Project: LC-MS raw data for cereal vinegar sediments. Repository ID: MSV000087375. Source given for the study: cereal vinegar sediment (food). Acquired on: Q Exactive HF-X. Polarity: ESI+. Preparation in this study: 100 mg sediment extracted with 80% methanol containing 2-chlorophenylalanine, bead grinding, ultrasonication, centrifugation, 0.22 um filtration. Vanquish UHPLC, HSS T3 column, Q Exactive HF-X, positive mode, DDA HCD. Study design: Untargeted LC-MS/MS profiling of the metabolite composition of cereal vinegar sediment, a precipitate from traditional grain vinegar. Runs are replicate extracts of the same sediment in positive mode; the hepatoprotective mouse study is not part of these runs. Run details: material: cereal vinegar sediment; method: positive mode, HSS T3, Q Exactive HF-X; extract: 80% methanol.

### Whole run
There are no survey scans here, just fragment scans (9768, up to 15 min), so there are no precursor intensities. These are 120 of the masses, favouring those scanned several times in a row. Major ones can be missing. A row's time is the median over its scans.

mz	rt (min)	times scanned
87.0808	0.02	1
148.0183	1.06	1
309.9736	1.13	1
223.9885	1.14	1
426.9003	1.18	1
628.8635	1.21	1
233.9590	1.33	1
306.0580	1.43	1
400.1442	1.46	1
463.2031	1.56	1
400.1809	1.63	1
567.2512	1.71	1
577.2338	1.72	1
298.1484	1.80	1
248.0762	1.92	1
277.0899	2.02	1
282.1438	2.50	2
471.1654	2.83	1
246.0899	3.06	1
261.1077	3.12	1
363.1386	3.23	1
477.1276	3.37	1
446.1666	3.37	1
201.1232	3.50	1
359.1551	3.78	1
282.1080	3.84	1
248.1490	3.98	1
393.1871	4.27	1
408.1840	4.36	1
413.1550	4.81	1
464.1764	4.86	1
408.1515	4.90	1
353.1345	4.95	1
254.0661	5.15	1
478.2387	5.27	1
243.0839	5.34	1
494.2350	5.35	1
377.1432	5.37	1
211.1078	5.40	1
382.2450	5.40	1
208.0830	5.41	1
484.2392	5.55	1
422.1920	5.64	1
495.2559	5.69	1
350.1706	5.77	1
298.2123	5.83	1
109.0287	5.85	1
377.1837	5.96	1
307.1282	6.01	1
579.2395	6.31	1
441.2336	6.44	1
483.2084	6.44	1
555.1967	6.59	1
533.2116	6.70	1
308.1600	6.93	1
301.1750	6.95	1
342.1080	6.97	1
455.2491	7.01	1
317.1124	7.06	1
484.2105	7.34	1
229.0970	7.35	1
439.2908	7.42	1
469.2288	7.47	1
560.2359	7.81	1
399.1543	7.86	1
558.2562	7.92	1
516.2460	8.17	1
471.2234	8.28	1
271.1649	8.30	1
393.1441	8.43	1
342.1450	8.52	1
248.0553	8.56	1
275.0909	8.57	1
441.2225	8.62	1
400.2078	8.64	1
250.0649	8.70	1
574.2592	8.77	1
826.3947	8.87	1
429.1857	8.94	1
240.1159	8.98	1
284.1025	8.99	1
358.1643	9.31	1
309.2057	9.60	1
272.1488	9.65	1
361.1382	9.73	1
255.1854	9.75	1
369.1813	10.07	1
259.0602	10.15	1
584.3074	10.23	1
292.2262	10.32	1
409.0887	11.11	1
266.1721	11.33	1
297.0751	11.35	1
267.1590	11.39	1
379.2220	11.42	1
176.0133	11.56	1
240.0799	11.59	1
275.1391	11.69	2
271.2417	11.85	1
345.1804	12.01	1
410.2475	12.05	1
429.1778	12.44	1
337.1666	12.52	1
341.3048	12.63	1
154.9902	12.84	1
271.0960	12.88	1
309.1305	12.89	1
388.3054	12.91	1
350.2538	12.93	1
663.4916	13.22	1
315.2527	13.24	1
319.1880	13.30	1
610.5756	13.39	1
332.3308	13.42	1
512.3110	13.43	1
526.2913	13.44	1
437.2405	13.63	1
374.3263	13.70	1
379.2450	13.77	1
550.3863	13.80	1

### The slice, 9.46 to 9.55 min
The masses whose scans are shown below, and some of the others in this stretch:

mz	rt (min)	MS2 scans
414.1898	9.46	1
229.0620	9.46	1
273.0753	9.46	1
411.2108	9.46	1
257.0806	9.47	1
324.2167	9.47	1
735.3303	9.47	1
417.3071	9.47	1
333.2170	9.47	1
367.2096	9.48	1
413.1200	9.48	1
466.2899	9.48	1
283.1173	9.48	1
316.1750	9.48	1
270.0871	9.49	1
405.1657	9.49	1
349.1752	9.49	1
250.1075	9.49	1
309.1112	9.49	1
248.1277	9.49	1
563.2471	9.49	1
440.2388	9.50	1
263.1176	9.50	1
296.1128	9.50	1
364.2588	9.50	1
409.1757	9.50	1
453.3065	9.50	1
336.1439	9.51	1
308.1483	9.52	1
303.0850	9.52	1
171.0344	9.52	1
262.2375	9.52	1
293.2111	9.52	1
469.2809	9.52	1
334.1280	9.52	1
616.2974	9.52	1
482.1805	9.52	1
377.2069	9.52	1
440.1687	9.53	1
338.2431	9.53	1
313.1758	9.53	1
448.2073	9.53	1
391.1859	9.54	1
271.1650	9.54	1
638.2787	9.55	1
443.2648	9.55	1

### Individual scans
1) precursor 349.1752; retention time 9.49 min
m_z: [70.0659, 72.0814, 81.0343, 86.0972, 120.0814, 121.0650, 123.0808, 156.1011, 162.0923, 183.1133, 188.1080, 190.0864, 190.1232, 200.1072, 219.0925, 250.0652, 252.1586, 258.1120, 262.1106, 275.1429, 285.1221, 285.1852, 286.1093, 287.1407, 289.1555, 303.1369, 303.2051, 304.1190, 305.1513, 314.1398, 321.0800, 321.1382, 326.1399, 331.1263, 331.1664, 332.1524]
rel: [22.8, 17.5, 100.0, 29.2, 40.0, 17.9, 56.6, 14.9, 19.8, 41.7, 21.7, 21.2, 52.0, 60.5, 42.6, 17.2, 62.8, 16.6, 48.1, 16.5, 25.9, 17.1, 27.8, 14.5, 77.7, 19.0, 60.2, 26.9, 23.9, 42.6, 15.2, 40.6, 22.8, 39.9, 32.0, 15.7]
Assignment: Losses from the precursor: H2O to 331.1664, H2O + NH3 to 314.1398, C2H7N to 304.1190, C2H4O2 to 289.1555. C18H25N2O5+; most likely C18H24N2O5 as [M+H]+. No structure assigned. Estimated probability 0.75.

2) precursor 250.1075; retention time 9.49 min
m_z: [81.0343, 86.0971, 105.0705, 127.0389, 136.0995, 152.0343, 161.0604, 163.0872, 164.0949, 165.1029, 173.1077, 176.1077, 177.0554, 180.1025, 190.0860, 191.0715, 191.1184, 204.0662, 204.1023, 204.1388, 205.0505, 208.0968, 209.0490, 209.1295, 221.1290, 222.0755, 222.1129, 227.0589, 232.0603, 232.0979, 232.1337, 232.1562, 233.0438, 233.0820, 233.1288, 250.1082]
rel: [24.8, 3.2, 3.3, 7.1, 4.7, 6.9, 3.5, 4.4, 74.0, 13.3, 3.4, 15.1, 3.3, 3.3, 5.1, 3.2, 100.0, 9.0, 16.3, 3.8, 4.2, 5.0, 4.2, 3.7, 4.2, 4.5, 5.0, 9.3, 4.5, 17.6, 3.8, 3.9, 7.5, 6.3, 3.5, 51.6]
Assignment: Losses from the precursor: H2O to 232.0979, CH2O2 to 204.1023, C2H2O3 to 176.1077. Tentative composition C13H16NO4+. Some main peaks are unassigned, so the spectrum may be mixed.

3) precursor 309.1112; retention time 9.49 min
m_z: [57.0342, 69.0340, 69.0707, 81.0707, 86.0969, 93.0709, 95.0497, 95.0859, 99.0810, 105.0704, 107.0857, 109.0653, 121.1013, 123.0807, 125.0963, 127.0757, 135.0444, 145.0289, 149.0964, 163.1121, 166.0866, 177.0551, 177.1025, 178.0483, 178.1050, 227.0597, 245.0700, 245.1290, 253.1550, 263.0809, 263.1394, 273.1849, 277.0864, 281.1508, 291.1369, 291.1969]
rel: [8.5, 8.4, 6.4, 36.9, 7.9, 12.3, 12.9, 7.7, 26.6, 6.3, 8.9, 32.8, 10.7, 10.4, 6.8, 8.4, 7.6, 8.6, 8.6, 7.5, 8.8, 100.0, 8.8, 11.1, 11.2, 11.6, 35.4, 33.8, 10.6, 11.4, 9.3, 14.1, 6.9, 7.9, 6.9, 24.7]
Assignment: By mass alone: 121.1013 C9H13+, 109.0653 C7H9O+, 99.0810 C6H11O+, 95.0497 C6H7O+, 81.0707 C6H9+. Formula: undetermined. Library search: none.

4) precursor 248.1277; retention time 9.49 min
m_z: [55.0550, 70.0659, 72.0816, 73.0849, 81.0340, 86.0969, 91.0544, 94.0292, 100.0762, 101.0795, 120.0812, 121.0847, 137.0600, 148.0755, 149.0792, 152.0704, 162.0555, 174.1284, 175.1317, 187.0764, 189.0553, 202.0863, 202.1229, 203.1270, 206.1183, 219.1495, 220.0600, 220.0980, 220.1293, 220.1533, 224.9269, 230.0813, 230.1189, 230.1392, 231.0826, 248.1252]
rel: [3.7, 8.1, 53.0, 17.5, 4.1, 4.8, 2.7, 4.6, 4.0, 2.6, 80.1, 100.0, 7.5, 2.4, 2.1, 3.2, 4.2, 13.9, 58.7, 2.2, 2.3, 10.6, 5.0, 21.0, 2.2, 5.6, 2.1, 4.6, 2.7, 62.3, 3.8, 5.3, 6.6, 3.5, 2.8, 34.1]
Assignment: Losses from the precursor: C2H6O to 202.0863, C2H2O3 to 174.1284. C14H18NO3+; most likely C14H17NO3 as [M+H]+. No structure assigned.

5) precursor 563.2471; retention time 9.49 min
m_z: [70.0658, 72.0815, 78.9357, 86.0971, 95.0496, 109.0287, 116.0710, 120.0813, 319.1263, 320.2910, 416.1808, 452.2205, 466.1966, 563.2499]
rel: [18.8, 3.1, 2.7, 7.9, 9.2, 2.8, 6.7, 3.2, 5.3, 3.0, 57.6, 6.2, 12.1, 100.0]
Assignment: C28H36N4NaO7+; most likely C28H36N4O7 as [M+Na]+. No structure assigned. Estimated probability 0.97.

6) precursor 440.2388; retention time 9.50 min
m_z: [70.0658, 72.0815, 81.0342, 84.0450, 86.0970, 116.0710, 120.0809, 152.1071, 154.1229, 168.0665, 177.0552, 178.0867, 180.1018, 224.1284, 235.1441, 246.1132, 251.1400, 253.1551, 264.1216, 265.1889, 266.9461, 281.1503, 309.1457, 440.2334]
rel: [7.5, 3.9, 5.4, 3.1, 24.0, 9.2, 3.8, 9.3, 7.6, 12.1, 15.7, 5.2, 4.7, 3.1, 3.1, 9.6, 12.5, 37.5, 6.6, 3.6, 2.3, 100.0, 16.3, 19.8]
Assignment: Tentative composition C21H34N3O7+. Estimated probability 0.56.

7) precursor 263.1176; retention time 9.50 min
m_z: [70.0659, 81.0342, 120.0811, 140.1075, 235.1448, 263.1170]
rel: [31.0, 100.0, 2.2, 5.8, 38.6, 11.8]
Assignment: By mass alone: 140.1075 C8H14NO+, 81.0342 C5H5O+, 70.0659 C4H8N+. Commonly read as 70.0659 (proline immonium), though other structures fit. Formula: undetermined. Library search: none.

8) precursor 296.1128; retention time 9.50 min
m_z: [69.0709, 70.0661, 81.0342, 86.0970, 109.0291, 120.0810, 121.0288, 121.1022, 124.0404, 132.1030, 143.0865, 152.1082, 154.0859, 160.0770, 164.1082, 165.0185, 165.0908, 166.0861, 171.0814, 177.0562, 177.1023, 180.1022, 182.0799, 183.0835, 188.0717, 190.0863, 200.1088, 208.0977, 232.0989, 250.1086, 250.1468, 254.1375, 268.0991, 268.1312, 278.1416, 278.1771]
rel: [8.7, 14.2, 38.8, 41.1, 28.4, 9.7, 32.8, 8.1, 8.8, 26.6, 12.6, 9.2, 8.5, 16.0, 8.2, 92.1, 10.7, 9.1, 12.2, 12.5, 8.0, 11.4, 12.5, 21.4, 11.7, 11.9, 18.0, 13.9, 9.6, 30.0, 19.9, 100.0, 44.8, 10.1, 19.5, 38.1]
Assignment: Losses from the precursor: CH2O2 to 250.1086. The ion is C14H18NO6+. Estimated probability 0.95.

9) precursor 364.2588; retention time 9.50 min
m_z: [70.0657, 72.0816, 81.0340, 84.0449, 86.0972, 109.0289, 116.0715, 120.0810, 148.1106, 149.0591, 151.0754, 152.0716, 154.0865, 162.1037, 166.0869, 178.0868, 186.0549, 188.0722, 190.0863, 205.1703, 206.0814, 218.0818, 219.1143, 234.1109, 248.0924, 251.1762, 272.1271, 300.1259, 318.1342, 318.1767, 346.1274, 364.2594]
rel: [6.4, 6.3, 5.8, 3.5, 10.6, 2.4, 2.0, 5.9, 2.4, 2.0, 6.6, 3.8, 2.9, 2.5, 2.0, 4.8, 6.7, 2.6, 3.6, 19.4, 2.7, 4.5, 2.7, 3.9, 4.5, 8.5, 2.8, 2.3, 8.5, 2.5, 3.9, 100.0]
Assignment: By mass alone: 120.0810 C8H10N+, 86.0972 C5H12N+, 81.0340 C5H5O+, 72.0816 C4H10N+, 70.0657 C4H8N+. Commonly read as 120.0810 (phenylalanine immonium), 86.0972 (leucine or isoleucine immonium), 70.0657 (proline immonium), though other structures fit. Formula: undetermined. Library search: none.

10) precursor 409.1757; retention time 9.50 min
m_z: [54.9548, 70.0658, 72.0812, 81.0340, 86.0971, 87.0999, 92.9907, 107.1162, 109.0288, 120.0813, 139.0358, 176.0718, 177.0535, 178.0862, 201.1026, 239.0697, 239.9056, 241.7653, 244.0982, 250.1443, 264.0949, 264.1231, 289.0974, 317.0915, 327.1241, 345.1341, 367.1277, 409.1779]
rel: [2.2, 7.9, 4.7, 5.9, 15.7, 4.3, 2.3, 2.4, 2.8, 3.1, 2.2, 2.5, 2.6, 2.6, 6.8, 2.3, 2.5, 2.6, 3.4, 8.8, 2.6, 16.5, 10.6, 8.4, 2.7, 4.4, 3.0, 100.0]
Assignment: Tentative composition C23H25N2O5+. Estimated probability 0.54.

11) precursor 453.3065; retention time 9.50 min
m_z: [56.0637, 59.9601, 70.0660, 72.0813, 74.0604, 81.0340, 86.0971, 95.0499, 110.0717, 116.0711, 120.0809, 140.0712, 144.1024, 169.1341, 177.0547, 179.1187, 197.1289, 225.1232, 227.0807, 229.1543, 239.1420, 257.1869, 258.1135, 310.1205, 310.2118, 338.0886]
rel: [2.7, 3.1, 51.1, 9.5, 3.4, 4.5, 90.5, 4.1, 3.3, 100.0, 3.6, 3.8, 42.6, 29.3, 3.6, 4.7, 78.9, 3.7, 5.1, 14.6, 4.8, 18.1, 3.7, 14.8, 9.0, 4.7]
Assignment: Tentative composition C23H41N4O5+. Estimated probability 0.65.

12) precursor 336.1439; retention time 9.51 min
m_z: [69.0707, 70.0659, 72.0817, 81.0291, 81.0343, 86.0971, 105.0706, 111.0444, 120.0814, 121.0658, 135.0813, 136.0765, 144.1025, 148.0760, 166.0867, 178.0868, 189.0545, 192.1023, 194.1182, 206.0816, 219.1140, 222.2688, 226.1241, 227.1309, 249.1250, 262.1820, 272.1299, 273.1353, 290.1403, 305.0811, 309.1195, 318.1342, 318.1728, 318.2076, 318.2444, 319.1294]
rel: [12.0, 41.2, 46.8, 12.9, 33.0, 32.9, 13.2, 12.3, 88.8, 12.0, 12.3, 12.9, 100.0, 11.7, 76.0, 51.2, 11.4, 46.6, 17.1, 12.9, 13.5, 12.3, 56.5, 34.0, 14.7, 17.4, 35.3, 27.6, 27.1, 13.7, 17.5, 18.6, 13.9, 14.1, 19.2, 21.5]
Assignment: C17H22NO6+; most likely C17H21NO6 as [M+H]+. No structure assigned. Estimated probability 0.91.

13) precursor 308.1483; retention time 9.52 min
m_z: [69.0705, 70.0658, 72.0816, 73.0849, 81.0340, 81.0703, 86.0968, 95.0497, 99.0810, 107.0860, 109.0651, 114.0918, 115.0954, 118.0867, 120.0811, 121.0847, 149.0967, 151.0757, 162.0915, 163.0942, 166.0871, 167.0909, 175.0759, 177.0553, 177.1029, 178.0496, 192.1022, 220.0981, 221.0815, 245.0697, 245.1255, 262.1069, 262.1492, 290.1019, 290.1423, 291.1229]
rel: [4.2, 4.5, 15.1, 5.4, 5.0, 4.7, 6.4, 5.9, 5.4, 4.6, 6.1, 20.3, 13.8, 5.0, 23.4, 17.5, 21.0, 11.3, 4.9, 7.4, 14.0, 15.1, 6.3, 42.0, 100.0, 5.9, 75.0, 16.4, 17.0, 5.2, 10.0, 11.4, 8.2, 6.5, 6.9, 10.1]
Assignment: Losses from the precursor: NH3 to 291.1229, C2H6O to 262.1069. By mass alone: 166.0871 C9H12NO2+, 149.0967 C10H13O+, 120.0811 C8H10N+, 114.0918 C6H12NO+, 72.0816 C4H10N+. Commonly read as 120.0811 (phenylalanine immonium), though other structures fit. Formula: undetermined. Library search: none.

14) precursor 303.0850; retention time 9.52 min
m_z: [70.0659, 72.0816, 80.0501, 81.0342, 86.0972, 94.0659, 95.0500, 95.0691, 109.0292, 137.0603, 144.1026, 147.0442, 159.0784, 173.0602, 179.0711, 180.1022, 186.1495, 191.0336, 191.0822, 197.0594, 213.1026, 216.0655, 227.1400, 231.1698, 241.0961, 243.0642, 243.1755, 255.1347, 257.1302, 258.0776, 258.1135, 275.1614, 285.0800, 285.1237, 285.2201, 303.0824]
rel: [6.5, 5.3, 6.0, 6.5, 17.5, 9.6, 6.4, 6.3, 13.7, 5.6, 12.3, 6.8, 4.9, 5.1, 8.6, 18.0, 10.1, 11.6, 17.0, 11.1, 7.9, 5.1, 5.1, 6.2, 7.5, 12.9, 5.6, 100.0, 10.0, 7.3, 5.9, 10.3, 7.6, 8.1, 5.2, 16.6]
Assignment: Losses from the precursor: C2H4O2 to 243.0642. By mass alone: 144.1026 C7H14NO2+, 109.0292 C6H5O2+, 94.0659 C6H8N+, 86.0972 C5H12N+, 70.0659 C4H8N+. Commonly read as 86.0972 (leucine or isoleucine immonium), though other structures fit. Formula: undetermined. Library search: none.

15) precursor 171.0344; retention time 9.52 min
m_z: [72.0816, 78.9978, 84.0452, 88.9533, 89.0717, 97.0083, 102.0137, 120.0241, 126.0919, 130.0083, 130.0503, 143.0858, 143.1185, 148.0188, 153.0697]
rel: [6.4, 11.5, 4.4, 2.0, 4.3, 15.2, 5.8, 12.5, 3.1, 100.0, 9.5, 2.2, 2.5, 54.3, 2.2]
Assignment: Formula: undetermined. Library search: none.

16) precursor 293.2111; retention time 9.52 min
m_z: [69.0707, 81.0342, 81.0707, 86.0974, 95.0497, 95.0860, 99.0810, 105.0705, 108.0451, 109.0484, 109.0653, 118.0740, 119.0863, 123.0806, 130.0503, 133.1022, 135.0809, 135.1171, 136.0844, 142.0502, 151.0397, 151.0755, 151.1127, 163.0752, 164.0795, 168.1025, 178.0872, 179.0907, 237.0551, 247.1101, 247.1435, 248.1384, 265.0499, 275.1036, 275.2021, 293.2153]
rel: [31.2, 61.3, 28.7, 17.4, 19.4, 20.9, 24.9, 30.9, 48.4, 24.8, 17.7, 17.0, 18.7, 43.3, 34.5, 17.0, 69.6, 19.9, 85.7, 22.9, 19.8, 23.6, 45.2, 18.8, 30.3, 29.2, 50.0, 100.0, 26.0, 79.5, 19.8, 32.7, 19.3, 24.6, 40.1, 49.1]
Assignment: Losses from the precursor: H2O to 275.2021. By mass alone: 151.1127 C10H15O+, 135.0809 C9H11O+, 123.0806 C8H11O+, 81.0342 C5H5O+, 69.0707 C5H9+. Formula: undetermined. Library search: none.

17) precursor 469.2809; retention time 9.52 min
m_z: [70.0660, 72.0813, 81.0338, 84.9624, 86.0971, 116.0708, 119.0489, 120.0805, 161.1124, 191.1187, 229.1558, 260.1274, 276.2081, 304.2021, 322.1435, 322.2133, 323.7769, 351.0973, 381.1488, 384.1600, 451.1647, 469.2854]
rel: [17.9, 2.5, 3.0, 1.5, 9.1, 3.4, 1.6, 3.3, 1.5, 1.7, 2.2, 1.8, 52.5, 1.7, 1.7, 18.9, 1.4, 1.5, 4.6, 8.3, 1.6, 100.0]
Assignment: By mass alone: 116.0708 C5H10NO2+, 86.0971 C5H12N+, 81.0338 C5H5O+. Commonly read as 86.0971 (leucine or isoleucine immonium), though other structures fit. Formula: undetermined. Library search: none.

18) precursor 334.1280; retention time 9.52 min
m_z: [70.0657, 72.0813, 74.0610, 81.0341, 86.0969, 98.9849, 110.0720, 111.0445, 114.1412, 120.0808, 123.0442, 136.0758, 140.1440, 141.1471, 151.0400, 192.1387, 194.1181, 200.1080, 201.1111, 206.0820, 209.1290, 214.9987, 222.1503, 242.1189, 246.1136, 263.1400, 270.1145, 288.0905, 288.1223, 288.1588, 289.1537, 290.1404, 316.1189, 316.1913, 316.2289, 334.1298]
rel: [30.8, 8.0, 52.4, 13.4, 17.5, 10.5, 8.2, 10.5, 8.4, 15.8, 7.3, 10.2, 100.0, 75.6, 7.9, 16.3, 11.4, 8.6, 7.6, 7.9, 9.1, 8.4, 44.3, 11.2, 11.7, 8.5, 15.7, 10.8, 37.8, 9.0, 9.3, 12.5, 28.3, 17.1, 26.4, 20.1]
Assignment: Losses from the precursor: H2O to 316.1189, CO2 to 290.1404, CH2O2 + H2O to 270.1145. Tentative composition C17H20NO6+.

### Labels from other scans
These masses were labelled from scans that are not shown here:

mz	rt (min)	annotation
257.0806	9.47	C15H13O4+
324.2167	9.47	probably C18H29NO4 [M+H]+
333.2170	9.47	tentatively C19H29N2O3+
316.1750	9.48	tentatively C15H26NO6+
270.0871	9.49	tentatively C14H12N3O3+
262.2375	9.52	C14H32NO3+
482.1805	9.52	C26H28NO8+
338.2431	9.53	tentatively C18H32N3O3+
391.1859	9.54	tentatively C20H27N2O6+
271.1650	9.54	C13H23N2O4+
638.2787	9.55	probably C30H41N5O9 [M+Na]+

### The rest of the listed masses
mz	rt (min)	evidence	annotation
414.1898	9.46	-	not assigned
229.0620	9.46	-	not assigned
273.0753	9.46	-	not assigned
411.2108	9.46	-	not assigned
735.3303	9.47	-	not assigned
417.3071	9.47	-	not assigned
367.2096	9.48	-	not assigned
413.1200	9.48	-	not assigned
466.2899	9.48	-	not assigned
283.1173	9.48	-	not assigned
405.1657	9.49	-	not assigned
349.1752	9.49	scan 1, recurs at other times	probably C18H24N2O5 [M+H]+ (perhaps background, or a peak's tail)
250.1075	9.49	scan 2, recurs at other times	tentatively C13H16NO4+ (the spectrum may be mixed) (perhaps background, or a peak's tail)
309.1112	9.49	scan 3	not assigned
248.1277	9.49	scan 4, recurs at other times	probably C14H17NO3 [M+H]+ (perhaps background, or a peak's tail)
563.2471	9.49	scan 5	probably C28H36N4O7 [M+Na]+
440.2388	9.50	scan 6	tentatively C21H34N3O7+
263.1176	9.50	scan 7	not assigned
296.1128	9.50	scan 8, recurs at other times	C14H18NO6+ (perhaps background, or a peak's tail)
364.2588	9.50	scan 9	not assigned
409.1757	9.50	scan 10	tentatively C23H25N2O5+
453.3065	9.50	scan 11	tentatively C23H41N4O5+
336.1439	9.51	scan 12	probably C17H21NO6 [M+H]+
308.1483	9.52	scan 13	not assigned
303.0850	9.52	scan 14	not assigned
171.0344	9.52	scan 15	not assigned
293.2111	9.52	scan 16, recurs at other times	not assigned (perhaps background, or a peak's tail)
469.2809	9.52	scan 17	not assigned
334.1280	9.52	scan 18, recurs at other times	tentatively C17H20NO6+ (perhaps background, or a peak's tail)
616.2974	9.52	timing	probably [M+H]+ of the molecule that gives 638.2787 (C30H41N5O9)
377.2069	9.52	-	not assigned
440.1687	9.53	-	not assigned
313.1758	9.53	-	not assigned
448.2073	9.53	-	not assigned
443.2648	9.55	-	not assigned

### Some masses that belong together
- At 9.55 min, 2 masses probably come from one molecule, C30H41N5O9: 638.2787 [M+Na]+ and 616.2974 [M+H]+.